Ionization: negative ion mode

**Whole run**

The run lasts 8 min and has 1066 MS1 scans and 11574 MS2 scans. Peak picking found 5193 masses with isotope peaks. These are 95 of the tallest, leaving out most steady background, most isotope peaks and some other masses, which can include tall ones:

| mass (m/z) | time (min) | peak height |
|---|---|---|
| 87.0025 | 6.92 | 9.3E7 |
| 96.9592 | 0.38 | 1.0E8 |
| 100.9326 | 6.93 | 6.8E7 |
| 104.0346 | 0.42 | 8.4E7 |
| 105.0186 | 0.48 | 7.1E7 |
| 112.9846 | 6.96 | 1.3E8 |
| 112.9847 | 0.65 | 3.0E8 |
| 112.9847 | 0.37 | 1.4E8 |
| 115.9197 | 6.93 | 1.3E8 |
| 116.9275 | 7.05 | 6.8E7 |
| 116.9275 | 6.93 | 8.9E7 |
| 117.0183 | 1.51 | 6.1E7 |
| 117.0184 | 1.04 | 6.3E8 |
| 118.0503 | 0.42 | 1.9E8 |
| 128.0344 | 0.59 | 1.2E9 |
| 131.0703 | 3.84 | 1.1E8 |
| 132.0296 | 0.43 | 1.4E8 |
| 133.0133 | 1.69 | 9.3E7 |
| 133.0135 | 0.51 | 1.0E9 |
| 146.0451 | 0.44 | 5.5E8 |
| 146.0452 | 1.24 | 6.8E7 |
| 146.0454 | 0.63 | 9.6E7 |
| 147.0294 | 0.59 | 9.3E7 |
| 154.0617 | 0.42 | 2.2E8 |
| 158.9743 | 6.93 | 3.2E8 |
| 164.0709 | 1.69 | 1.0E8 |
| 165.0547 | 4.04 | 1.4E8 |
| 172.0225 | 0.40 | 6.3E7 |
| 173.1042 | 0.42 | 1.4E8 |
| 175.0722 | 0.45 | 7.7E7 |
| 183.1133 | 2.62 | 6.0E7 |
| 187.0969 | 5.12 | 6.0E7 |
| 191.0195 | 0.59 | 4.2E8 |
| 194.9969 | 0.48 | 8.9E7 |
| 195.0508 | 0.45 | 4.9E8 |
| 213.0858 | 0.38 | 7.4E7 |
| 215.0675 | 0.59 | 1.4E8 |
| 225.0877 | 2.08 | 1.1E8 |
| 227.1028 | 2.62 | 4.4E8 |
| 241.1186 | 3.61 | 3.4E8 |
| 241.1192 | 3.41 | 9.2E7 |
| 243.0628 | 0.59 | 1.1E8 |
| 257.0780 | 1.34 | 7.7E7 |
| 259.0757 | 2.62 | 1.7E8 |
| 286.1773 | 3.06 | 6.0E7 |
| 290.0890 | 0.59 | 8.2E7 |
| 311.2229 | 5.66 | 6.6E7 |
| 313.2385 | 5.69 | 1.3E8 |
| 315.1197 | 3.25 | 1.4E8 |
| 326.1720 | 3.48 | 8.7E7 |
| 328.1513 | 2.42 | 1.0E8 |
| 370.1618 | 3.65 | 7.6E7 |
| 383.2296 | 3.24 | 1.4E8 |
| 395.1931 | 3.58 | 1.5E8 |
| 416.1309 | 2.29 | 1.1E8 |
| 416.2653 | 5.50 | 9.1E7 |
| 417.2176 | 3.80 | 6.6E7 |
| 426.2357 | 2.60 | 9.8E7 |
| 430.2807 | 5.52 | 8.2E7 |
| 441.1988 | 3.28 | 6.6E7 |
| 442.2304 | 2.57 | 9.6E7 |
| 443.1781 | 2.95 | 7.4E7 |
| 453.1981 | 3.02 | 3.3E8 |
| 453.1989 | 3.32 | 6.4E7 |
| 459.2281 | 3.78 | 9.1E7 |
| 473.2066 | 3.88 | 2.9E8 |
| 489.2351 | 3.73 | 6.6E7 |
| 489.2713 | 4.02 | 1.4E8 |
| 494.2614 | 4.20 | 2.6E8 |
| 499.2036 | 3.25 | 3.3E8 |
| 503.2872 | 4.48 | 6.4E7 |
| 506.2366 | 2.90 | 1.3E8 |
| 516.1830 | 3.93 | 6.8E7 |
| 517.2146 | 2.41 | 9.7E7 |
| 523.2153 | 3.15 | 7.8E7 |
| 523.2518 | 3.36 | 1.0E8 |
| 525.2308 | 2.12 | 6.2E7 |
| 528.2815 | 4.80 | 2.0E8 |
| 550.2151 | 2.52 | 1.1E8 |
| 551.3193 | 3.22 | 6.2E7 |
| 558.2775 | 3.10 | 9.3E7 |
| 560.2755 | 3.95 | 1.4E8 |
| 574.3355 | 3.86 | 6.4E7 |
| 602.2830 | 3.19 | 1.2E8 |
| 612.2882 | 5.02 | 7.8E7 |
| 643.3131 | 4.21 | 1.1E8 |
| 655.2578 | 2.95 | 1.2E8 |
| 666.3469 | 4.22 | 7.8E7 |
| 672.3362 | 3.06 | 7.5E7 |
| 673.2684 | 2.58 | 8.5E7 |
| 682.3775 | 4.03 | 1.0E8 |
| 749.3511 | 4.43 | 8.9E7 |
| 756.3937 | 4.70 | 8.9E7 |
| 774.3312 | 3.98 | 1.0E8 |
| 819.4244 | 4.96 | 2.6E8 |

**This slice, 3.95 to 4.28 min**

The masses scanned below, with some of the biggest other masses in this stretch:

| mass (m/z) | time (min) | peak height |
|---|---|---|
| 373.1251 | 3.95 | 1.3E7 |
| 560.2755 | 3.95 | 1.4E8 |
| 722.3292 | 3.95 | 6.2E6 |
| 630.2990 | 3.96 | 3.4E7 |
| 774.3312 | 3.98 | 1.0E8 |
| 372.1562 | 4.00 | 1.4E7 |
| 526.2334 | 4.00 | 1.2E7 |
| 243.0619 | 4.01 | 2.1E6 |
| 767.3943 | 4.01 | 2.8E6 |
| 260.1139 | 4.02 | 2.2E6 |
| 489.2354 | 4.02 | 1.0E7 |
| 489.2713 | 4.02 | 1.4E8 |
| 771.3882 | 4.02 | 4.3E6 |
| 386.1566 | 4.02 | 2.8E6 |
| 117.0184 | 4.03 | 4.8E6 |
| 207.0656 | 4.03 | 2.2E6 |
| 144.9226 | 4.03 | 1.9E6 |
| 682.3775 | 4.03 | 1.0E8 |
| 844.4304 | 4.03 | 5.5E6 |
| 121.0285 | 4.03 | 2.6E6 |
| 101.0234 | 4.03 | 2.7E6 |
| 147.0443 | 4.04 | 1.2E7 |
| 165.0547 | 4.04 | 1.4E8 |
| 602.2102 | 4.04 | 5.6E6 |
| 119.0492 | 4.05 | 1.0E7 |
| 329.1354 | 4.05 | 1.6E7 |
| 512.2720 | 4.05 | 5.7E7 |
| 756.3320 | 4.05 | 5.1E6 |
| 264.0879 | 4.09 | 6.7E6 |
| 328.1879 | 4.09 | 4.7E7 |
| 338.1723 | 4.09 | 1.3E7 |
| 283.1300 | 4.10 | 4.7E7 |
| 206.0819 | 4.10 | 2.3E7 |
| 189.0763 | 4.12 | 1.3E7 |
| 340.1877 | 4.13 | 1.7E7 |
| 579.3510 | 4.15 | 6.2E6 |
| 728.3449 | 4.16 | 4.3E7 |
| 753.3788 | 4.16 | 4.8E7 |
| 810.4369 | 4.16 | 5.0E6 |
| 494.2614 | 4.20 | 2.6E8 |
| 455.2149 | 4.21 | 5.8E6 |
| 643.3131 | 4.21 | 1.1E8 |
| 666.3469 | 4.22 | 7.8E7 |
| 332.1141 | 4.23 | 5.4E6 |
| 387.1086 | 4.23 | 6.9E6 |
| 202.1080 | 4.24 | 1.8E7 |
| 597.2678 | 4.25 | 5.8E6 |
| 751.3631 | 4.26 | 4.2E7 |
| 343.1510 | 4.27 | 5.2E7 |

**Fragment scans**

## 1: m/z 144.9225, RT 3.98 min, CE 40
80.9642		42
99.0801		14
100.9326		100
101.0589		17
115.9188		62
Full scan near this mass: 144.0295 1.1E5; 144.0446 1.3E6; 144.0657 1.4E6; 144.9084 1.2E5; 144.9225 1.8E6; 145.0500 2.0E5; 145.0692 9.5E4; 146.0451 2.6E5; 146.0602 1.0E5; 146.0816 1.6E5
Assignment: Reads as inorganic or metal-containing ion. (p = 0.80)

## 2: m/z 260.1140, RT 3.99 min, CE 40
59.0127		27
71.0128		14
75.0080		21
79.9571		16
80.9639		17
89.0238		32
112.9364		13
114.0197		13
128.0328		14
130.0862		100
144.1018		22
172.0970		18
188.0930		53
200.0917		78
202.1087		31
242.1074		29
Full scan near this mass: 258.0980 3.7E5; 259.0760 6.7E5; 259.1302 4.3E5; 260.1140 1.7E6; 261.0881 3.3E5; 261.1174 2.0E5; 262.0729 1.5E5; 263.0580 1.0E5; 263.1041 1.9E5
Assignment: Mass differences fit C2H4O2 to 200.0917. By mass alone: 114.0197 C4H4NO3-, 89.0238 C3H5O3-, 75.0080 C2H3O3-, 71.0128 C3H3O2-, 59.0127 C2H3O2-. Formula: undetermined. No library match.

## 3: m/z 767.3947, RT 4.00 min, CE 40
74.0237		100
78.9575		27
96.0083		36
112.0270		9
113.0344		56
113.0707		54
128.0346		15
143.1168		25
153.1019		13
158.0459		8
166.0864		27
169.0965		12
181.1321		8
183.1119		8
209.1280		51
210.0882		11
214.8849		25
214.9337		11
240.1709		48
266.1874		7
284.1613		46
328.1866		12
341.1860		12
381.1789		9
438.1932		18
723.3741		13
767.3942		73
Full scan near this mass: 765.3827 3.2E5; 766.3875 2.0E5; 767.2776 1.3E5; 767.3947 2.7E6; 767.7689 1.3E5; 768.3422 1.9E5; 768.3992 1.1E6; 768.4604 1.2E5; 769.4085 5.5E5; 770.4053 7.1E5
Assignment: By mass alone: 128.0346 C5H6NO3-, 96.0083 C4H2NO2-, 74.0237 C2H4NO2-. Formula: undetermined. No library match.

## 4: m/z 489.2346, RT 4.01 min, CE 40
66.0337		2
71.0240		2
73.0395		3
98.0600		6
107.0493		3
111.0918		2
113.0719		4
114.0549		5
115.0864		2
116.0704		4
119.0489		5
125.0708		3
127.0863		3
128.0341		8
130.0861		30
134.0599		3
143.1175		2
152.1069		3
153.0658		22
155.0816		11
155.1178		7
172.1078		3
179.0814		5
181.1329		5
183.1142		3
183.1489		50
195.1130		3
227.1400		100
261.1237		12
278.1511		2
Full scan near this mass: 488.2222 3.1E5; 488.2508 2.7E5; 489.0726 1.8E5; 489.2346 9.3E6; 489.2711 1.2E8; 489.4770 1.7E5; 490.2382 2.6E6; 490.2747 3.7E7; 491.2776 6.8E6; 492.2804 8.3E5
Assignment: C24H33N4O7-; most likely C24H34N4O7 as [M-H]-. No structure assigned. This scan alone may not settle the call. (p = 0.93) The spectrum may be mixed.
Peaks:
m/z 261.1237 C14H17N2O3-
m/z 183.1489 C10H19N2O-
m/z 181.1329 C10H17N2O-
m/z 179.0814 C9H11N2O2-
m/z 155.1178 C8H15N2O-
m/z 155.0816 C7H11N2O2-
m/z 153.0658 C7H9N2O2-
m/z 130.0861 C6H12NO2-
m/z 128.0341 C5H6NO3-
m/z 119.0489 C8H7O-
m/z 114.0549 C5H8NO2-
m/z 98.0600 C5H8NO-
Chance of each structure for C24H34N4O7 [M-H]-:
CC(C)C(N)C(=O)NC(CCC(=O)O)C(=O)N1CCCC1C(=O)NC(Cc1ccccc1)C(=O)O (in silico) 0.19
other 0.81

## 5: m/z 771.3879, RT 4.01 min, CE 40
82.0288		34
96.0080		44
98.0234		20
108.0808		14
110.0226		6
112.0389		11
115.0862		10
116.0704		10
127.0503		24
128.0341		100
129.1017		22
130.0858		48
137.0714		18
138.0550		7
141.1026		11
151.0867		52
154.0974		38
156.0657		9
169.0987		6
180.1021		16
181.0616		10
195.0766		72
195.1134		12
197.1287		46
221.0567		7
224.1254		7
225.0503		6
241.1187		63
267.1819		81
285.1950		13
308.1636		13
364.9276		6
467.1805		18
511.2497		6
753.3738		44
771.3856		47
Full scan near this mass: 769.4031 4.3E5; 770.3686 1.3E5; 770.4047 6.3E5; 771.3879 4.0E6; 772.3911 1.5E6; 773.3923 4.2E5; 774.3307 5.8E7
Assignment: Mass differences fit H2O to 753.3738. By mass alone: 128.0341 C5H6NO3-, 116.0704 C5H10NO2-, 115.0862 C5H11N2O-, 108.0808 C7H10N-, 96.0080 C4H2NO2-, 82.0288 C4H4NO-. Formula: undetermined. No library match.

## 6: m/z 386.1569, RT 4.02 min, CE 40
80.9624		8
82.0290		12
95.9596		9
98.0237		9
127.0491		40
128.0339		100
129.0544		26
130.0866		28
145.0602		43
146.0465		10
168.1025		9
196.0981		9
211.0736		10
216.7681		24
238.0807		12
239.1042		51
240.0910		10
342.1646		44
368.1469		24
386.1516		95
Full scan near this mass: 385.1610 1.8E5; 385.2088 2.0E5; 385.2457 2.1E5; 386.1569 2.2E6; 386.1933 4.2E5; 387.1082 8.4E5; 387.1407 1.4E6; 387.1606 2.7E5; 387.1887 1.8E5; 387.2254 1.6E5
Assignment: Mass differences fit CO2 to 342.1646. By mass alone: 98.0237 C4H4NO2-, 82.0290 C4H4NO-. Formula: undetermined. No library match.

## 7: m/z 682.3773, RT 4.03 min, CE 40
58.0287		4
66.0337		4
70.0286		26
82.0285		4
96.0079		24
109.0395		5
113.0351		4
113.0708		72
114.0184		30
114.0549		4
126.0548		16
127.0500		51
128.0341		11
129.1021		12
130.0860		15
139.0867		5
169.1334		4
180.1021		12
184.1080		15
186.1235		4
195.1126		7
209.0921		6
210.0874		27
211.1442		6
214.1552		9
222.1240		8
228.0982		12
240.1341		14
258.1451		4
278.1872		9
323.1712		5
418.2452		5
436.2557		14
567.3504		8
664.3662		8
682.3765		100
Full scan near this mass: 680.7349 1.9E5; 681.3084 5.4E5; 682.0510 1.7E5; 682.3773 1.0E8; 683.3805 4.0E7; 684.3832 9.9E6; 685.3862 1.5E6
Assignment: C31H52N7O10-; most likely C31H53N7O10 as [M-H]-. No structure assigned. (p = 0.97).
Peaks:
m/z 682.3765 C31H52N7O10- (precursor)
m/z 664.3662 C31H50N7O9- loss of H2O
m/z 436.2557 C21H34N5O5-
m/z 240.1341 C11H18N3O3-
m/z 214.1552 C10H20N3O2-
m/z 211.1442 C11H19N2O2-
m/z 210.0874 C9H12N3O3-
m/z 209.0921 C10H13N2O3-
m/z 195.1126 C10H15N2O2-
m/z 186.1235 C8H16N3O2-
m/z 184.1080 C8H14N3O2-
m/z 180.1021 C10H14NO2-
m/z 169.1334 C9H17N2O-
m/z 139.0867 C7H11N2O-
m/z 130.0860 C6H12NO2-
m/z 129.1021 C6H13N2O-
m/z 128.0341 C5H6NO3-
m/z 127.0500 C5H7N2O2-
m/z 126.0548 C6H8NO2-
m/z 114.0549 C5H8NO2-
m/z 114.0184 C4H4NO3-
m/z 113.0708 C5H9N2O-
m/z 113.0351 C4H5N2O2-
m/z 109.0395 C5H5N2O-
m/z 96.0079 C4H2NO2-
m/z 82.0285 C4H4NO-
m/z 70.0286 C3H4NO-
m/z 66.0337 C4H4N-
m/z 58.0287 C2H4NO-

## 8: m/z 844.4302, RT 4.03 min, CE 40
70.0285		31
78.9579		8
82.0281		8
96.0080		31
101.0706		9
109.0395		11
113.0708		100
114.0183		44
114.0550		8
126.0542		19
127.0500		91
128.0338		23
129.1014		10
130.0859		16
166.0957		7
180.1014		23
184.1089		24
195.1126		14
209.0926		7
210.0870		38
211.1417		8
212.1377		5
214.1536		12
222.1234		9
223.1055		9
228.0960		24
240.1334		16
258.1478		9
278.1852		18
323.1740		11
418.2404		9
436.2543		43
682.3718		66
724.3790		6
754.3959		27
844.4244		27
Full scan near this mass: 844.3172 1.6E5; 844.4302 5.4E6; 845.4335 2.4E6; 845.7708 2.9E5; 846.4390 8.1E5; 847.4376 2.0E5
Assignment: Mass differences fit C6H10O5 to 682.3718. By mass alone: 114.0550 C5H8NO2-, 114.0183 C4H4NO3-, 113.0708 C5H9N2O-, 101.0706 C4H9N2O-, 96.0080 C4H2NO2-, 70.0285 C3H4NO-. Formula: undetermined. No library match.

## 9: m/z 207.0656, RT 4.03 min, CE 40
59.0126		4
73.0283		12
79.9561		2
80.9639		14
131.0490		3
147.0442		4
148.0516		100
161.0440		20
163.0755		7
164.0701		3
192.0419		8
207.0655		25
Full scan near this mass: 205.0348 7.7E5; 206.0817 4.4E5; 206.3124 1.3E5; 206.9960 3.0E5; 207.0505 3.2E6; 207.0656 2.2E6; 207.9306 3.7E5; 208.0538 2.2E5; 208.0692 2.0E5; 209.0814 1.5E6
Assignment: C11H11O4-; most likely C11H12O4 as [M-H]-. No structure assigned. (p = 0.99).
Peaks:
m/z 207.0655 C11H11O4- (precursor)
m/z 163.0755 C10H11O2- loss of CO2
m/z 73.0283 C3H5O2-

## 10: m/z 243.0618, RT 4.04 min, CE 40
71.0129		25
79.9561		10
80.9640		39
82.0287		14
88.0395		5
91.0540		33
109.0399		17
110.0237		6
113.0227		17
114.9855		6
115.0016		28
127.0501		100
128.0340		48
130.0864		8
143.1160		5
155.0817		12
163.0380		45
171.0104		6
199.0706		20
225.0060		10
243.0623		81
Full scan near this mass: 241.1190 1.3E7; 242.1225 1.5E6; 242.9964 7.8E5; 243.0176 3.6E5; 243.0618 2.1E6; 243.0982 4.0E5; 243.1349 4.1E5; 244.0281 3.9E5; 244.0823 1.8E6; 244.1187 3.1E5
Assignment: Composition C9H11N2O6-; not identified further. (p = 0.99).
Peaks:
m/z 243.0623 C9H11N2O6- (precursor)
m/z 199.0706 C8H11N2O4- loss of CO2
m/z 155.0817 C7H11N2O2- loss of C2O4
m/z 128.0340 C5H6NO3-
m/z 127.0501 C5H7N2O2-
m/z 115.0016 C4H3O4-
m/z 113.0227 C5H5O3-
m/z 110.0237 C5H4NO2-
m/z 109.0399 C5H5N2O-
m/z 91.0540 C7H7-
m/z 88.0395 C3H6NO2-
m/z 82.0287 C4H4NO-
m/z 71.0129 C3H3O2-

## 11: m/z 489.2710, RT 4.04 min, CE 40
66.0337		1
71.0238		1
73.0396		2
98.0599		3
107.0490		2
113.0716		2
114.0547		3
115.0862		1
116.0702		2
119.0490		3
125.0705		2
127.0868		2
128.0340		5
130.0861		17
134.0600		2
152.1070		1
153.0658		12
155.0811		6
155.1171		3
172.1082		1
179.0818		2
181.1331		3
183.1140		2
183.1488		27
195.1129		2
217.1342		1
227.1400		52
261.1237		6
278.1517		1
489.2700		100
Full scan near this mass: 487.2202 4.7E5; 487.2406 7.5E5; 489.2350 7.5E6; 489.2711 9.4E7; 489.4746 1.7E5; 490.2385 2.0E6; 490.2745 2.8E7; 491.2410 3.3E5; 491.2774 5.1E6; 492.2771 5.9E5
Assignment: C25H37N4O6-; most likely C25H38N4O6 as [M-H]-. No structure assigned. (p = 0.96).
Peaks:
m/z 489.2700 C25H37N4O6- (precursor)
m/z 261.1237 C14H17N2O3-
m/z 183.1488 C10H19N2O-
m/z 181.1331 C10H17N2O-
m/z 179.0818 C9H11N2O2-
m/z 155.1171 C8H15N2O-
m/z 155.0811 C7H11N2O2-
m/z 153.0658 C7H9N2O2-
m/z 130.0861 C6H12NO2-
m/z 128.0340 C5H6NO3-
m/z 125.0705 C6H9N2O-
m/z 119.0490 C8H7O-
m/z 116.0702 C5H10NO2-
m/z 114.0547 C5H8NO2-
m/z 113.0716 C5H9N2O-
m/z 98.0599 C5H8NO-
Chance of each structure for C25H38N4O6 [M-H]-:
tyrosyl-l-valyl-l-prolyl-l-leucine, CC(C)CC(NC(=O)C1CCCN1C(=O)C(NC(=O)C(N)Cc1ccc(O)cc1)C(C)C)C(=O)O 0.16
CCC(C)C(NC(=O)C1CCCN1C(=O)C(NC(=O)C(N)Cc1ccc(O)cc1)C(C)C)C(=O)O (in silico) 0.06
other 0.78

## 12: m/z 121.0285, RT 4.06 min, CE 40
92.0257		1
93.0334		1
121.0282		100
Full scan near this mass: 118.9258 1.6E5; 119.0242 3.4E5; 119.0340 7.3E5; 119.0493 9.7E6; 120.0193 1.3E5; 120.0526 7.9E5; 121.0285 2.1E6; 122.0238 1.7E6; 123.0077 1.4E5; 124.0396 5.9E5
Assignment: C7H5O2-; most likely C7H6O2 as [M-H]-. No structure assigned. (p = 1.00).
Peaks:
m/z 121.0282 C7H5O2- (precursor)
m/z 93.0334 C6H5O- loss of CO

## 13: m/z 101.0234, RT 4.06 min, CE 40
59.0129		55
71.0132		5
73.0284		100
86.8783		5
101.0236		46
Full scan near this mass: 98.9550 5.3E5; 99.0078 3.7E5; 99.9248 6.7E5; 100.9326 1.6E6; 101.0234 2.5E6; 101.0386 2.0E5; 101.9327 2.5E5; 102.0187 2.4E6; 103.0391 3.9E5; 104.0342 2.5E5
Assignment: Composition C4H5O3-; not identified further. (p = 0.91).
Peaks:
m/z 101.0236 C4H5O3- (precursor)
m/z 73.0284 C3H5O2- loss of CO
m/z 71.0132 C3H3O2- loss of CH2O
m/z 59.0129 C2H3O2- loss of C2H2O

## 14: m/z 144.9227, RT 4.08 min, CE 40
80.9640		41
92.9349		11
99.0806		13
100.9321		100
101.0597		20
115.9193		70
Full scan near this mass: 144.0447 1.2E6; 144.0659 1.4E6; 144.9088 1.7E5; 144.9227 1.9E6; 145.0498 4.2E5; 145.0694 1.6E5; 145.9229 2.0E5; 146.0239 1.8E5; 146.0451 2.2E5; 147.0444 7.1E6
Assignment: Reads as inorganic or metal-containing ion. (p = 0.80)

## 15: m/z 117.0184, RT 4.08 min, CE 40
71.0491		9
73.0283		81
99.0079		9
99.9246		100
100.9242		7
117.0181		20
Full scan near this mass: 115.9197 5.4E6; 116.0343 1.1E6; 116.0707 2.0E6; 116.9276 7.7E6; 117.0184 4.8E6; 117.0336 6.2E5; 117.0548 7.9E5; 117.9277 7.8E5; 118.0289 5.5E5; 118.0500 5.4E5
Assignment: [M-H]- of C4H6O4; best candidate, uncertain: Succinic acid, O=C(O)CCC(=O)O. The spectrum may be mixed.

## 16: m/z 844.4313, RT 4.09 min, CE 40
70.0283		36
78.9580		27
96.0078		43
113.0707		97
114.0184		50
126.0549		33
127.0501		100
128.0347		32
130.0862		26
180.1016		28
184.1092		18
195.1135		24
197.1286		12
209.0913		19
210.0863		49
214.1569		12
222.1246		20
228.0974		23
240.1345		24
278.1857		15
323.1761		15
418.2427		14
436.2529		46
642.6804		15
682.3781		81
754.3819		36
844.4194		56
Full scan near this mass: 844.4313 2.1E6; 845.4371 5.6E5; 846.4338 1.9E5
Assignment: Mass differences fit C6H10O5 to 682.3781. By mass alone: 128.0347 C5H6NO3-, 114.0184 C4H4NO3-, 70.0283 C3H4NO-. Formula: undetermined. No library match.

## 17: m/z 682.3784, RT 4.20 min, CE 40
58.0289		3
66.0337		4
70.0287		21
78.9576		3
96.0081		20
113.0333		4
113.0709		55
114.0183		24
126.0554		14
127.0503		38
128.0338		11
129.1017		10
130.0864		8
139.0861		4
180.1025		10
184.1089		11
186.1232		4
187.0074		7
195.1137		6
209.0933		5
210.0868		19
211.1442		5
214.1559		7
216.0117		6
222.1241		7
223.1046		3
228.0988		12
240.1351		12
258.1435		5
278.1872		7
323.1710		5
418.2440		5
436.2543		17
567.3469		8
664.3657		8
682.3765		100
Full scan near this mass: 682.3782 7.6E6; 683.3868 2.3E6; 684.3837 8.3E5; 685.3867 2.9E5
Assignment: C31H52N7O10-; most likely C31H53N7O10 as [M-H]-. No structure assigned. (p = 0.97).
Peaks:
m/z 682.3765 C31H52N7O10- (precursor)
m/z 664.3657 C31H50N7O9- loss of H2O
m/z 567.3469 C27H47N6O7-
m/z 211.1442 C11H19N2O2-
m/z 210.0868 C9H12N3O3-
m/z 195.1137 C10H15N2O2-
m/z 186.1232 C8H16N3O2-
m/z 180.1025 C10H14NO2-
m/z 139.0861 C7H11N2O-
m/z 130.0864 C6H12NO2-
m/z 129.1017 C6H13N2O-
m/z 128.0338 C5H6NO3-
m/z 127.0503 C5H7N2O2-
m/z 126.0554 C6H8NO2-
m/z 114.0183 C4H4NO3-
m/z 113.0709 C5H9N2O-
m/z 96.0081 C4H2NO2-
m/z 70.0287 C3H4NO-
m/z 66.0337 C4H4N-
m/z 58.0289 C2H4NO-

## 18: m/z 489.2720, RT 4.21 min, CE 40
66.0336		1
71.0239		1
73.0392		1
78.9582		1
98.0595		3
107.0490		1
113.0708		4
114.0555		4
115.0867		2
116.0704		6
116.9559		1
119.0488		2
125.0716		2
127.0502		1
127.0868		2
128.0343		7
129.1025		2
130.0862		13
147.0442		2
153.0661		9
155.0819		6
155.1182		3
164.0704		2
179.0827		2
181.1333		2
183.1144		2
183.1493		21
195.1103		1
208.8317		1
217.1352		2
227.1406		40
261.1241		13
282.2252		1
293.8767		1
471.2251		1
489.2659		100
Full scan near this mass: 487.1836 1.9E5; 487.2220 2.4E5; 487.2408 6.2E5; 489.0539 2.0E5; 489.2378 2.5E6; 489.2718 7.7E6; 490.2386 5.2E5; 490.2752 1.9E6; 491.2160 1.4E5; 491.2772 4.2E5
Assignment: Composition C25H37N4O6-; not identified further. (p = 0.99).
Peaks:
m/z 489.2659 C25H37N4O6- (precursor)
m/z 183.1493 C10H19N2O-
m/z 181.1333 C10H17N2O-
m/z 155.1182 C8H15N2O-
m/z 155.0819 C7H11N2O2-
m/z 153.0661 C7H9N2O2-
m/z 147.0442 C9H7O2-
m/z 130.0862 C6H12NO2-
m/z 129.1025 C6H13N2O-
m/z 128.0343 C5H6NO3-
m/z 127.0868 C6H11N2O-
m/z 125.0716 C6H9N2O-
m/z 119.0488 C8H7O-
m/z 116.0704 C5H10NO2-
m/z 115.0867 C5H11N2O-
m/z 114.0555 C5H8NO2-
m/z 113.0708 C5H9N2O-
m/z 98.0595 C5H8NO-

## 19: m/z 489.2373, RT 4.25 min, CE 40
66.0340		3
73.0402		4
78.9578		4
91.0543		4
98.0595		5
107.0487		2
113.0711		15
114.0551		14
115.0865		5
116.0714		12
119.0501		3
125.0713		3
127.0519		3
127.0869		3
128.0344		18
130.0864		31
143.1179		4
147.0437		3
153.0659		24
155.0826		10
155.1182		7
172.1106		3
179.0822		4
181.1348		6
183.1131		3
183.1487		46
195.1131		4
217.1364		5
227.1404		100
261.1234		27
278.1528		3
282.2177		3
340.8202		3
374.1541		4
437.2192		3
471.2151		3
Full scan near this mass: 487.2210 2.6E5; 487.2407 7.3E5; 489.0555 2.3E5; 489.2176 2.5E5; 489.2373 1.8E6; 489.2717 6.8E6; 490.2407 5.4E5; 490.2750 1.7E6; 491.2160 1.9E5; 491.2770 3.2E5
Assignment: By mass alone: 128.0344 C5H6NO3-, 116.0714 C5H10NO2-, 114.0551 C5H8NO2-, 113.0711 C5H9N2O-. Tentative formulas, best first: C29H33N2O5- 0.14. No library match. The spectrum may be mixed.

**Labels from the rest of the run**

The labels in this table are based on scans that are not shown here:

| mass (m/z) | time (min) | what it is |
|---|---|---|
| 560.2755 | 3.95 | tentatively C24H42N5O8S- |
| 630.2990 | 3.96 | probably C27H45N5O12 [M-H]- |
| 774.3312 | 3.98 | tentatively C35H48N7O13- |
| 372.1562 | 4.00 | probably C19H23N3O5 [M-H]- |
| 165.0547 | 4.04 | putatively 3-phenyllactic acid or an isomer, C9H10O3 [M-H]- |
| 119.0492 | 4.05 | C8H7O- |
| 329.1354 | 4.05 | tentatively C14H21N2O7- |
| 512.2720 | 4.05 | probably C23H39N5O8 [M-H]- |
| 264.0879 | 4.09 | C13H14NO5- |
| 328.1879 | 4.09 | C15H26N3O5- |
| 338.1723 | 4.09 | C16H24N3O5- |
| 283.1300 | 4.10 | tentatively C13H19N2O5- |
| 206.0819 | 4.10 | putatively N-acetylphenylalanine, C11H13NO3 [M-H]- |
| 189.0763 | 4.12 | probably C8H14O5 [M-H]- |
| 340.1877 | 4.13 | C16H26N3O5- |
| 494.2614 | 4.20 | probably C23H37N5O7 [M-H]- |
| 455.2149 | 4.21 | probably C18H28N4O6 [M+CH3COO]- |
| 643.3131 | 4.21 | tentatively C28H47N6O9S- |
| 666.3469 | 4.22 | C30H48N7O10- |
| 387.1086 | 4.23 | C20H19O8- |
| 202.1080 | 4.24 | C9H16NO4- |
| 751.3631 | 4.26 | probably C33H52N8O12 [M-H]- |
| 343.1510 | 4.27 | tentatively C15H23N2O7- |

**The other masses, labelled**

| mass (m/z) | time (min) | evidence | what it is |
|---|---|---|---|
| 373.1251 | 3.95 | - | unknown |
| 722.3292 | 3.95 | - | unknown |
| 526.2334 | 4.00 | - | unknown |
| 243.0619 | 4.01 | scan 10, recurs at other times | C9H11N2O6- (perhaps background, or a peak's tail) |
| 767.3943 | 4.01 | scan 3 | unknown |
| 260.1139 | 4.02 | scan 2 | unknown |
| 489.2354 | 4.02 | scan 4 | probably C24H34N4O7 [M-H]- (the spectrum may be mixed) |
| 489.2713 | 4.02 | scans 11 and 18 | probably C25H38N4O6 [M-H]- |
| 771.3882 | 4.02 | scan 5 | unknown |
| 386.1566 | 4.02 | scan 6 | unknown |
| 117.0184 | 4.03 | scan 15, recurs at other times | tentatively Succinic acid, C4H6O4 [M-H]- (the spectrum may be mixed) (perhaps background, or a peak's tail) |
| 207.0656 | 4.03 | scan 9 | probably C11H12O4 [M-H]- |
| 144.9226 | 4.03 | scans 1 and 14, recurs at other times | probably an inorganic or metal-containing ion (perhaps background, or a peak's tail) |
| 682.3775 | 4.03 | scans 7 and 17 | probably C31H53N7O10 [M-H]- |
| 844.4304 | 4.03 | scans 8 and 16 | unknown |
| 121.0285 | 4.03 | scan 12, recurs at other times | probably C7H6O2 [M-H]- (perhaps background, or a peak's tail) |
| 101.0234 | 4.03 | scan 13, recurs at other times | C4H5O3- (perhaps background, or a peak's tail) |
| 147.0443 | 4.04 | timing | probably [M-H-H2O]- of the molecule that gives 165.0547 (putatively 3-phenyllactic acid or an isomer) |
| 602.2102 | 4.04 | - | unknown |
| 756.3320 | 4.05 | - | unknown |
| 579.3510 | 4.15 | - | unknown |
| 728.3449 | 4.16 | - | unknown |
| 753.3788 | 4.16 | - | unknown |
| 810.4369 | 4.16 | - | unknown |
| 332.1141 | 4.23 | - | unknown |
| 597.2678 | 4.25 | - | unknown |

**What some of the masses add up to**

- At 4.04 min, 2 masses probably come from one molecule, putatively 3-phenyllactic acid or an isomer (C9H10O3): 165.0547 [M-H]- and 147.0443 [M-H-H2O]-.